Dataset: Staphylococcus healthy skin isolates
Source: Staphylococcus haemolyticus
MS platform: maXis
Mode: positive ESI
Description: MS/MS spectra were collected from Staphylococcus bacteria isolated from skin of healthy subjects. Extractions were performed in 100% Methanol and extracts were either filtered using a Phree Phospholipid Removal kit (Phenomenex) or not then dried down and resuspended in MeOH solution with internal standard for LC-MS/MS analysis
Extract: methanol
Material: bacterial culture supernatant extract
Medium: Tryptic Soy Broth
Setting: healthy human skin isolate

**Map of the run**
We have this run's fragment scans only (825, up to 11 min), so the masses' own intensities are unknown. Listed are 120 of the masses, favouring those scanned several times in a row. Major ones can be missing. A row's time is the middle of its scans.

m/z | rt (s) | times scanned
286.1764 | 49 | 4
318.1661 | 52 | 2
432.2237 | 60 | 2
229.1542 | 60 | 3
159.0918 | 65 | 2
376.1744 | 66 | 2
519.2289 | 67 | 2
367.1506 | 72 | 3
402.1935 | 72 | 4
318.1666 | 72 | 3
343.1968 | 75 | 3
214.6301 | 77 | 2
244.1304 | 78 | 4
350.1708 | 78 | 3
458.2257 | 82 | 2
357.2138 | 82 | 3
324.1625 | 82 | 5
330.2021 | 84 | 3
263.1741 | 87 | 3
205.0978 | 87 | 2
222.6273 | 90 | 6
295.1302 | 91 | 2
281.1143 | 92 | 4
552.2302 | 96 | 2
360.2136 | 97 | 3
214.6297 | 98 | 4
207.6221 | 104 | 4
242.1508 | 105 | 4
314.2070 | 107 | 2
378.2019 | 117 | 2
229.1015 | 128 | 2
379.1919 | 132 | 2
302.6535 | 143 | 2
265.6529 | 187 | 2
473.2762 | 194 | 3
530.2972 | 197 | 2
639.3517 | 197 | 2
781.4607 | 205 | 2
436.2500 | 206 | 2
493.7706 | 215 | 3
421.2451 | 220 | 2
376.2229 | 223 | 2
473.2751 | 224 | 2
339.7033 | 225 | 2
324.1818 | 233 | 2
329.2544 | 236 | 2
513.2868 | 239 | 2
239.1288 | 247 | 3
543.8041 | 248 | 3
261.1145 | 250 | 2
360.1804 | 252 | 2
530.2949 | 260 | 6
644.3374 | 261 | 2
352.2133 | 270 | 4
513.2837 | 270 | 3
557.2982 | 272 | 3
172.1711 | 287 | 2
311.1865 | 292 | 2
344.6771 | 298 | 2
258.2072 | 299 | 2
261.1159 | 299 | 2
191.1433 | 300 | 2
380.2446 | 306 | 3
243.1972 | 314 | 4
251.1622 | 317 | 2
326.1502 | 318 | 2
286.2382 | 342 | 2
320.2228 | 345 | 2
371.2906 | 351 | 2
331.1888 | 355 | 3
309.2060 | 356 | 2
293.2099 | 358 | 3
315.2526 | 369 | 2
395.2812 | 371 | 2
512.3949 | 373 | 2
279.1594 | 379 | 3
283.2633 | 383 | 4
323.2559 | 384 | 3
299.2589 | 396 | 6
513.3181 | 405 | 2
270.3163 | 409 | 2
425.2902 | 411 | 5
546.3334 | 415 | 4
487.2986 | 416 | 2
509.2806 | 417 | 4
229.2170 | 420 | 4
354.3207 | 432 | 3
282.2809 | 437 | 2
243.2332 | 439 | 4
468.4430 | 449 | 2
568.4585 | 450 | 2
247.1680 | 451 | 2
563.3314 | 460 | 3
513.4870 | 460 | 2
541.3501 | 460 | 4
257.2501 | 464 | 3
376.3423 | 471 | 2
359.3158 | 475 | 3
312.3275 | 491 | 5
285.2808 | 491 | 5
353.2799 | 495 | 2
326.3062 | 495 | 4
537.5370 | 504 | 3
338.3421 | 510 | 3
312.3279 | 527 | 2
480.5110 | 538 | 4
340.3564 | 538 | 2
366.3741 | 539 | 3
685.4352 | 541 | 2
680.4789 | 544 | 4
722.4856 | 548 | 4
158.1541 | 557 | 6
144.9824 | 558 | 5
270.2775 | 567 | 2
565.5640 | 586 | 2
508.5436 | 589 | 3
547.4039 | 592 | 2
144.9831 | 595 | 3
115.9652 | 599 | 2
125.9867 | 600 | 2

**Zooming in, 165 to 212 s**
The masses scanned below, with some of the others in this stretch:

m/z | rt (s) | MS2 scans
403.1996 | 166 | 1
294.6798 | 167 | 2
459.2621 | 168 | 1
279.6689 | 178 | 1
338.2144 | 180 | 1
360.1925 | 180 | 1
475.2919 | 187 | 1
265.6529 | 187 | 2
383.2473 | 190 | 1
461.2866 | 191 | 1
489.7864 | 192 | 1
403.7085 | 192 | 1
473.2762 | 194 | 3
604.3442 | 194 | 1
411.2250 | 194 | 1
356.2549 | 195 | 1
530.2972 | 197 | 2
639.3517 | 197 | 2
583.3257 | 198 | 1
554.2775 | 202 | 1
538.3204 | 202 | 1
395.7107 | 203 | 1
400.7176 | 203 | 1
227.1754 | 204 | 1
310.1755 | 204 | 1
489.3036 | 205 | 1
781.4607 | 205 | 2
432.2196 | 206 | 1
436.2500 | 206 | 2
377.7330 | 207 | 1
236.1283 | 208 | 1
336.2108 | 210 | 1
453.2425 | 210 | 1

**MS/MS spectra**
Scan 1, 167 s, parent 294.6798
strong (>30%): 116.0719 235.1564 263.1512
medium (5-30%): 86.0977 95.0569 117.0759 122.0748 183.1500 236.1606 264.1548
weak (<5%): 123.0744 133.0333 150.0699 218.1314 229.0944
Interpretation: Small ions: 86.0977 C5H12N+.

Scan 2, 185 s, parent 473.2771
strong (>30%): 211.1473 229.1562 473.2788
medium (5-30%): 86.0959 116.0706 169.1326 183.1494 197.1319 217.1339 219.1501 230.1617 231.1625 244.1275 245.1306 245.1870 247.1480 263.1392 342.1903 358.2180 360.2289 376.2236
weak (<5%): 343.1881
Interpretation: Likely formula C25H36N4O5 ([M+H]+, ion C25H37N4O5+). Class: Polypeptides.
Annotated peaks: 86.0959 C5H12N+; 116.0706 C5H10NO2+; 169.1326 C9H17N2O+; 183.1494 C10H19N2O+; 197.1319 C15H17+; 211.1473 C16H19+; 217.1339 C13H17N2O+; 219.1501 C13H19N2O+; 244.1275 C10H18N3O4+; 247.1480 C19H19+; 263.1392 C14H19N2O3+; 360.2289 C20H30N3O3+; 376.2236 C20H30N3O4+; 473.2788 C25H37N4O5+ (precursor)
Possible structures for C25H36N4O5 [M+H]+ (probability): CCC(C)C(NC(=O)C1CCCN1C(=O)C(Cc1ccccc1)NC(=O)C1CCCN1)C(=O)O (in silico) (0.11); CC(C)CC(NC(=O)C1CCCN1C(=O)C(Cc1ccccc1)NC(=O)C1CCCN1)C(=O)O (in silico) (0.06); other (0.83)

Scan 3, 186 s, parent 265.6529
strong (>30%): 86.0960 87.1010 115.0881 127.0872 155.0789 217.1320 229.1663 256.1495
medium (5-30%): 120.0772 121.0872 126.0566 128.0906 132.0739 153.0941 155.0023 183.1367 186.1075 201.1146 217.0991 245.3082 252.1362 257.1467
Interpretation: Unknown.

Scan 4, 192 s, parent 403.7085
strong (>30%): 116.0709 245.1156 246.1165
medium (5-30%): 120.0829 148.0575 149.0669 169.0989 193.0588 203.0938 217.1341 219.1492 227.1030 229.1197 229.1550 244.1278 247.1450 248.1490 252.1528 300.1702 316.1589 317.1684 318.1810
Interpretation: Small ions: 116.0709 C5H10NO2+.

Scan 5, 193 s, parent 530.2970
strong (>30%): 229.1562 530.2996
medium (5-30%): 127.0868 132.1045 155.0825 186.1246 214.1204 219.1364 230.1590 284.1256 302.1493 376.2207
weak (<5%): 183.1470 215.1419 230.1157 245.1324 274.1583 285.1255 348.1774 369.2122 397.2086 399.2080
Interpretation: [M+H]+ of C27H39N5O6; a weak lead is CCC(C)C(NC(=O)C1CCCN1C(=O)C(Cc1ccccc1)NC(=O)C1CCCN1C(=O)CN)C(=O)O or something close to it. Class: Polypeptides.
Annotated peaks: 127.0868 C6H11N2O+; 155.0825 C7H11N2O2+; 186.1246 C8H16N3O2+; 219.1364 C14H19O2+; 302.1493 C16H20N3O3+; 348.1774 C19H26NO5+; 530.2996 C27H40N5O6+ (precursor)
Possible structures for C27H39N5O6 [M+H]+ (probability): CCC(C)C(NC(=O)C1CCCN1C(=O)C(Cc1ccccc1)NC(=O)C1CCCN1C(=O)CN)C(=O)O (0.29); CC(C)CC(NC(=O)C1CCCN1C(=O)C(Cc1ccccc1)NC(=O)C1CCCN1C(=O)CN)C(=O)O (0.17); other (0.54)

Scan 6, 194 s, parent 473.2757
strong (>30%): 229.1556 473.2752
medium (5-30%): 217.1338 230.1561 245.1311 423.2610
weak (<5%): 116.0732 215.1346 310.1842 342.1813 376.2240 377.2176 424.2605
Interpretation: Likely formula C25H36N4O5 ([M+H]+, ion C25H37N4O5+).
Annotated peaks: 217.1338 C13H17N2O+; 245.1311 C19H17+; 423.2610 C21H35N4O5+; 473.2752 C25H37N4O5+ (precursor)
Possible structures for C25H36N4O5 [M+H]+ (probability): CCC(C)C(NC(=O)C1CCCN1C(=O)C(Cc1ccccc1)NC(=O)C1CCCN1)C(=O)O (in silico) (0.19); CC(C)CC(NC(=O)C1CCCN1C(=O)C(Cc1ccccc1)NC(=O)C1CCCN1)C(=O)O (in silico) (0.03); other (0.78)

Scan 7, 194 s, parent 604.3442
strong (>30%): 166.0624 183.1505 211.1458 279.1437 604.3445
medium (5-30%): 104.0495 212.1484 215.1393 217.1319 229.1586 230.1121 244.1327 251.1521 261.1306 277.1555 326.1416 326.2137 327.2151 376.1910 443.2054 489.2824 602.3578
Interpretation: Likely formula C29H45N7O7 ([M+H]+, ion C29H46N7O7+). A better scan would help confirm this.
Annotated peaks: 104.0495 C7H6N+; 183.1505 C10H19N2O+; 215.1393 C10H19N2O3+; 229.1586 C16H21O+; 376.1910 C13H26N7O6+; 604.3445 C29H46N7O7+ (precursor)

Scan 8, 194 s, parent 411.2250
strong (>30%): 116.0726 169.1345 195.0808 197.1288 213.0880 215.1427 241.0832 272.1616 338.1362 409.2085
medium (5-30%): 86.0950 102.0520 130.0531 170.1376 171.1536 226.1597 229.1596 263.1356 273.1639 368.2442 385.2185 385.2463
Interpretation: Small ions: 86.0950 C5H12N+. Often a marker: 86.0950 (leucine or isoleucine immonium); isomers are possible.

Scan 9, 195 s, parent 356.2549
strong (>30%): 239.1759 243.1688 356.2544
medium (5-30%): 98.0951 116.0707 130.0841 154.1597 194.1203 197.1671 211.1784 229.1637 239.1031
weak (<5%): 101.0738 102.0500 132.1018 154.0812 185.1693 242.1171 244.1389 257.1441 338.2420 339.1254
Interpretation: Likely formula C18H33N3O4 ([M+H]+, ion C18H34N3O4+). Class: Carboxylic acids and derivatives. A better scan would help confirm this.
Annotated peaks: 98.0951 C6H12N+; 116.0707 C5H10NO2+; 132.1018 C6H14NO2+; 154.0812 C3H12N3O4+; 154.1597 C10H20N+; 211.1784 C12H23N2O+; 239.1759 C13H23N2O2+; 243.1688 C12H23N2O3+; 338.2420 C18H32N3O3+; 356.2544 C18H34N3O4+ (precursor)

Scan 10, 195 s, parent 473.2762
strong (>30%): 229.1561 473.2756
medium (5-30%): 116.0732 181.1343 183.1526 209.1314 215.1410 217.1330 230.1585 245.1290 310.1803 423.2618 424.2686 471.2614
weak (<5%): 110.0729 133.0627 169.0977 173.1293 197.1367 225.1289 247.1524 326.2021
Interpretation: Likely formula C25H36N4O5 ([M+H]+, ion C25H37N4O5+).
Annotated peaks: 169.0977 C8H13N2O2+; 181.1343 C10H17N2O+; 209.1314 C16H17+; 217.1330 C13H17N2O+; 245.1290 C14H17N2O2+; 310.1803 C20H24NO2+; 423.2618 C21H35N4O5+; 473.2756 C25H37N4O5+ (precursor)
Possible structures for C25H36N4O5 [M+H]+ (probability): CCC(C)C(NC(=O)C1CCCN1C(=O)C(Cc1ccccc1)NC(=O)C1CCCN1)C(=O)O (in silico) (0.06); CC(C)CC(NC(=O)C1CCCN1C(=O)C(Cc1ccccc1)NC(=O)C1CCCN1)C(=O)O (in silico) (0.03); CCC(C)C(NC(=O)C1CCCN1C(=O)C1CCCN1C(=O)C(N)Cc1ccccc1)C(=O)O (in silico) (0.03); other (0.88)

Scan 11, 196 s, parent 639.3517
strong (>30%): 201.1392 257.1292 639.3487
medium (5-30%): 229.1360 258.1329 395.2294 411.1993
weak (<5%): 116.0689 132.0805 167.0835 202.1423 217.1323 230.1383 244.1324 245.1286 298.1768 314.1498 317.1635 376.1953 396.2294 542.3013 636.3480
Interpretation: Likely formula C33H46N6O7 ([M+H]+, ion C33H47N6O7+).
Annotated peaks: 132.0805 C9H10N+; 167.0835 C13H11+; 201.1392 C13H17N2+; 217.1323 C13H17N2O+; 229.1360 C14H17N2O+; 244.1324 C15H18NO2+; 245.1286 C14H17N2O2+; 376.1953 C18H26N5O4+; 542.3013 C28H40N5O6+; 639.3487 C33H47N6O7+ (precursor)

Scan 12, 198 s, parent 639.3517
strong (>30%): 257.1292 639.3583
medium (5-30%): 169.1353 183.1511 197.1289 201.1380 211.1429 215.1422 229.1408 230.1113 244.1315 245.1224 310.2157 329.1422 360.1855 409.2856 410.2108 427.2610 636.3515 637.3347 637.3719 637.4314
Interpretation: Tentative formulas, best first: C28H47N8O9+ 0.09. Small ions: 169.1353 C9H17N2O+.

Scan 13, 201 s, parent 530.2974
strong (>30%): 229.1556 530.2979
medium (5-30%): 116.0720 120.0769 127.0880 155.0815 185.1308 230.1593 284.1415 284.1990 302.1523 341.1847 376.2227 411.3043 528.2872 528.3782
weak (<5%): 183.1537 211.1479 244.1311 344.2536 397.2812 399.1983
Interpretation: Likely formula C27H39N5O6 ([M+H]+, ion C27H40N5O6+).
Annotated peaks: 116.0720 C5H10NO2+; 120.0769 C3H10N3O2+; 127.0880 C6H11N2O+; 155.0815 C7H11N2O2+; 185.1308 C14H17+; 211.1479 C16H19+; 229.1556 C11H21N2O3+; 302.1523 C16H20N3O3+; 411.3043 C26H39N2O2+; 530.2979 C27H40N5O6+ (precursor)
Possible structures for C27H39N5O6 [M+H]+ (probability): CCC(C)C(NC(=O)C1CCCN1C(=O)C(Cc1ccccc1)NC(=O)C1CCCN1C(=O)CN)C(=O)O (0.45); CC(C)CC(NC(=O)C1CCCN1C(=O)C(Cc1ccccc1)NC(=O)C1CCCN1C(=O)CN)C(=O)O (0.14); other (0.41)

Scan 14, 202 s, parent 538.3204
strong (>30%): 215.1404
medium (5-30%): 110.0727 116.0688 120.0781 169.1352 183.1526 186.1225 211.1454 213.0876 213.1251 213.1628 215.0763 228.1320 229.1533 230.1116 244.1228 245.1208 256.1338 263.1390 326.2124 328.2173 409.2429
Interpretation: Small ions: 169.1352 C9H17N2O+, 116.0688 C5H10NO2+.

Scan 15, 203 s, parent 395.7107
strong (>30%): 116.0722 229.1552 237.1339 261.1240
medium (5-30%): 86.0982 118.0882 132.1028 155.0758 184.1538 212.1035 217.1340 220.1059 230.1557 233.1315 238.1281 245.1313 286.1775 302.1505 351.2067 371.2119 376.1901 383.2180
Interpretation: Small ions: 116.0722 C5H10NO2+, 86.0982 C5H12N+.

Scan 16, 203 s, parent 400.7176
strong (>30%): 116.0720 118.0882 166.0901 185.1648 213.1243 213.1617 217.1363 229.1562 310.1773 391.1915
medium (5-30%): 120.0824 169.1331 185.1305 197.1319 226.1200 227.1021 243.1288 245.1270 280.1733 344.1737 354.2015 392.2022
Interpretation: Small ions: 116.0720 C5H10NO2+.

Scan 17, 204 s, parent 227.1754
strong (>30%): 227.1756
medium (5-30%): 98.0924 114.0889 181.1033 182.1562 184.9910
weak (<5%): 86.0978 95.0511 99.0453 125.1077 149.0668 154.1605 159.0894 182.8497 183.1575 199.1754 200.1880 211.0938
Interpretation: The ion is C12H23N2O2+. A better scan would help confirm this.

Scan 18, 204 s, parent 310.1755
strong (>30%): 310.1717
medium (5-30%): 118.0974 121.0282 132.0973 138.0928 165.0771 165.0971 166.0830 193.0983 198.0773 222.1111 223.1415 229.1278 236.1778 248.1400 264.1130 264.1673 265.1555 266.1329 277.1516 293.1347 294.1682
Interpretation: Likely formula C15H23N3O4 ([M+H]+, ion C15H24N3O4+). Class: Carboxylic acids and derivatives. A better scan would help confirm this.
Annotated peaks: 118.0974 C4H12N3O+; 121.0282 C7H5O2+; 138.0928 C8H12NO+; 166.0830 C4H12N3O4+; 193.0983 C10H13N2O2+; 198.0773 C9H12NO4+; 222.1111 C12H16NO3+; 223.1415 C12H19N2O2+; 236.1778 C13H22N3O+; 248.1400 C13H18N3O2+; 264.1673 C14H22N3O2+; 265.1555 C14H21N2O3+

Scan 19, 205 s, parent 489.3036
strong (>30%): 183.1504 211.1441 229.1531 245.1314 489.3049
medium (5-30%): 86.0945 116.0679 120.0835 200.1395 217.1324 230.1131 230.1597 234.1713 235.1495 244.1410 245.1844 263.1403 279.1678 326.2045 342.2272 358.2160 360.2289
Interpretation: Tentative composition C26H41N4O5+.
Annotated peaks: 86.0945 C5H12N+; 183.1504 C10H19N2O+; 200.1395 C9H18N3O2+; 211.1441 C11H19N2O2+; 217.1324 C13H17N2O+; 229.1531 C11H21N2O3+; 230.1131 C9H16N3O4+; 234.1713 C11H24NO4+; 235.1495 C18H19+; 245.1314 C19H17+; 245.1844 C12H25N2O3+; 326.2045 C16H28N3O4+; 342.2272 C18H32NO5+; 489.3049 C26H41N4O5+ (precursor)

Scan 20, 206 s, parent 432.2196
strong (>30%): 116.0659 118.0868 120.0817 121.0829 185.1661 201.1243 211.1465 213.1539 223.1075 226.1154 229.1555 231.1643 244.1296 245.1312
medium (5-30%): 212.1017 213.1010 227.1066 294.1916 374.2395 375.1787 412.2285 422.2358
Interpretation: Small ions: 118.0868 C5H12NO2+.

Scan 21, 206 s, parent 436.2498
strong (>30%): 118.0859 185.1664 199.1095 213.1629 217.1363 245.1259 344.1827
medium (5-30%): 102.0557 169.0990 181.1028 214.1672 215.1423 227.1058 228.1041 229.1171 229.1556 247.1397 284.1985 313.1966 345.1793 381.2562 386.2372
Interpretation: Small ions: 118.0859 C5H12NO2+, 102.0557 C4H8NO2+.

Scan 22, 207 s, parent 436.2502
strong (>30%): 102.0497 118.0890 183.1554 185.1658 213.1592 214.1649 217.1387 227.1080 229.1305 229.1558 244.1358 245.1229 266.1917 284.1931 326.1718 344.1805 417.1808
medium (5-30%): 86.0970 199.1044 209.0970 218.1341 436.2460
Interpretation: Small ions: 86.0970 C5H12N+. Often a marker: 86.0970 (leucine or isoleucine immonium); isomers are possible.

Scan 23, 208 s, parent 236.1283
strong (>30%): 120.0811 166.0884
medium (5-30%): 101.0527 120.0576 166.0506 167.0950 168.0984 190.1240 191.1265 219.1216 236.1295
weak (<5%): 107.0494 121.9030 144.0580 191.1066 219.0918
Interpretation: Tentative composition C13H18NO3+.

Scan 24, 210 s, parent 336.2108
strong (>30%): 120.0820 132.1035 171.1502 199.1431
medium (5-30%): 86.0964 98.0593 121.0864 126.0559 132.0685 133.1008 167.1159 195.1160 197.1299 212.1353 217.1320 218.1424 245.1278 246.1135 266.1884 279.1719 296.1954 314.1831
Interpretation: Small ions: 132.1035 C6H14NO2+, 86.0964 C5H12N+. Often a marker: 86.0964 (leucine or isoleucine immonium); isomers are possible.

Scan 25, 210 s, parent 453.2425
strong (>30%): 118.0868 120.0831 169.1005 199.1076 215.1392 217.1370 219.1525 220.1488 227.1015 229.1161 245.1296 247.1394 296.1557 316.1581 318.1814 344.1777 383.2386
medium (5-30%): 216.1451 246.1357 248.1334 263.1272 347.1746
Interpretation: Small ions: 118.0868 C5H12NO2+.

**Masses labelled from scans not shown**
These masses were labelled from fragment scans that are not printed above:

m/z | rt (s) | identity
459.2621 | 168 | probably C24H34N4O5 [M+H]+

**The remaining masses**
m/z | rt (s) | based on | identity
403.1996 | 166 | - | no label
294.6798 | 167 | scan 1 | no label
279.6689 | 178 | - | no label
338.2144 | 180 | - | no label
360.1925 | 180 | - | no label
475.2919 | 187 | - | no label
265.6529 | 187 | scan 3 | no label
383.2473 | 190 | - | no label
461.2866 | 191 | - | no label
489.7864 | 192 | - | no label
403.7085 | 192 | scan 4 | no label
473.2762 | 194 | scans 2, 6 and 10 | probably C25H36N4O5 [M+H]+
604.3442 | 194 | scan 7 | probably C29H45N7O7 [M+H]+
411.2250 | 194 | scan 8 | no label
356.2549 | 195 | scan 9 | probably C18H33N3O4 [M+H]+
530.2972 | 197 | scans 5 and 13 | tentatively CCC(C)C(NC(=O)C1CCCN1C(=O)C(Cc1ccccc1)NC(=O)C1CCCN1C(=O)CN)C(=O)O or an isomer, C27H39N5O6 [M+H]+
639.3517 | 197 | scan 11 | probably C33H46N6O7 [M+H]+
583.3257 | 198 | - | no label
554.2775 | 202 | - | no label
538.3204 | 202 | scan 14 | no label
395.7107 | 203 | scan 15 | no label
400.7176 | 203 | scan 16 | no label
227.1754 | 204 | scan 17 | probably C12H23N2O2+
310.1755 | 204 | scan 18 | probably C15H23N3O4 [M+H]+
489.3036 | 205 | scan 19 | tentatively C26H41N4O5+
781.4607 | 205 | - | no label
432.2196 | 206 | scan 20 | no label
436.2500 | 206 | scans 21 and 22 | no label
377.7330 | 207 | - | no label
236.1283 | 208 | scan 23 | tentatively C13H18NO3+
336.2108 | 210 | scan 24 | no label
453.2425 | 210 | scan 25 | no label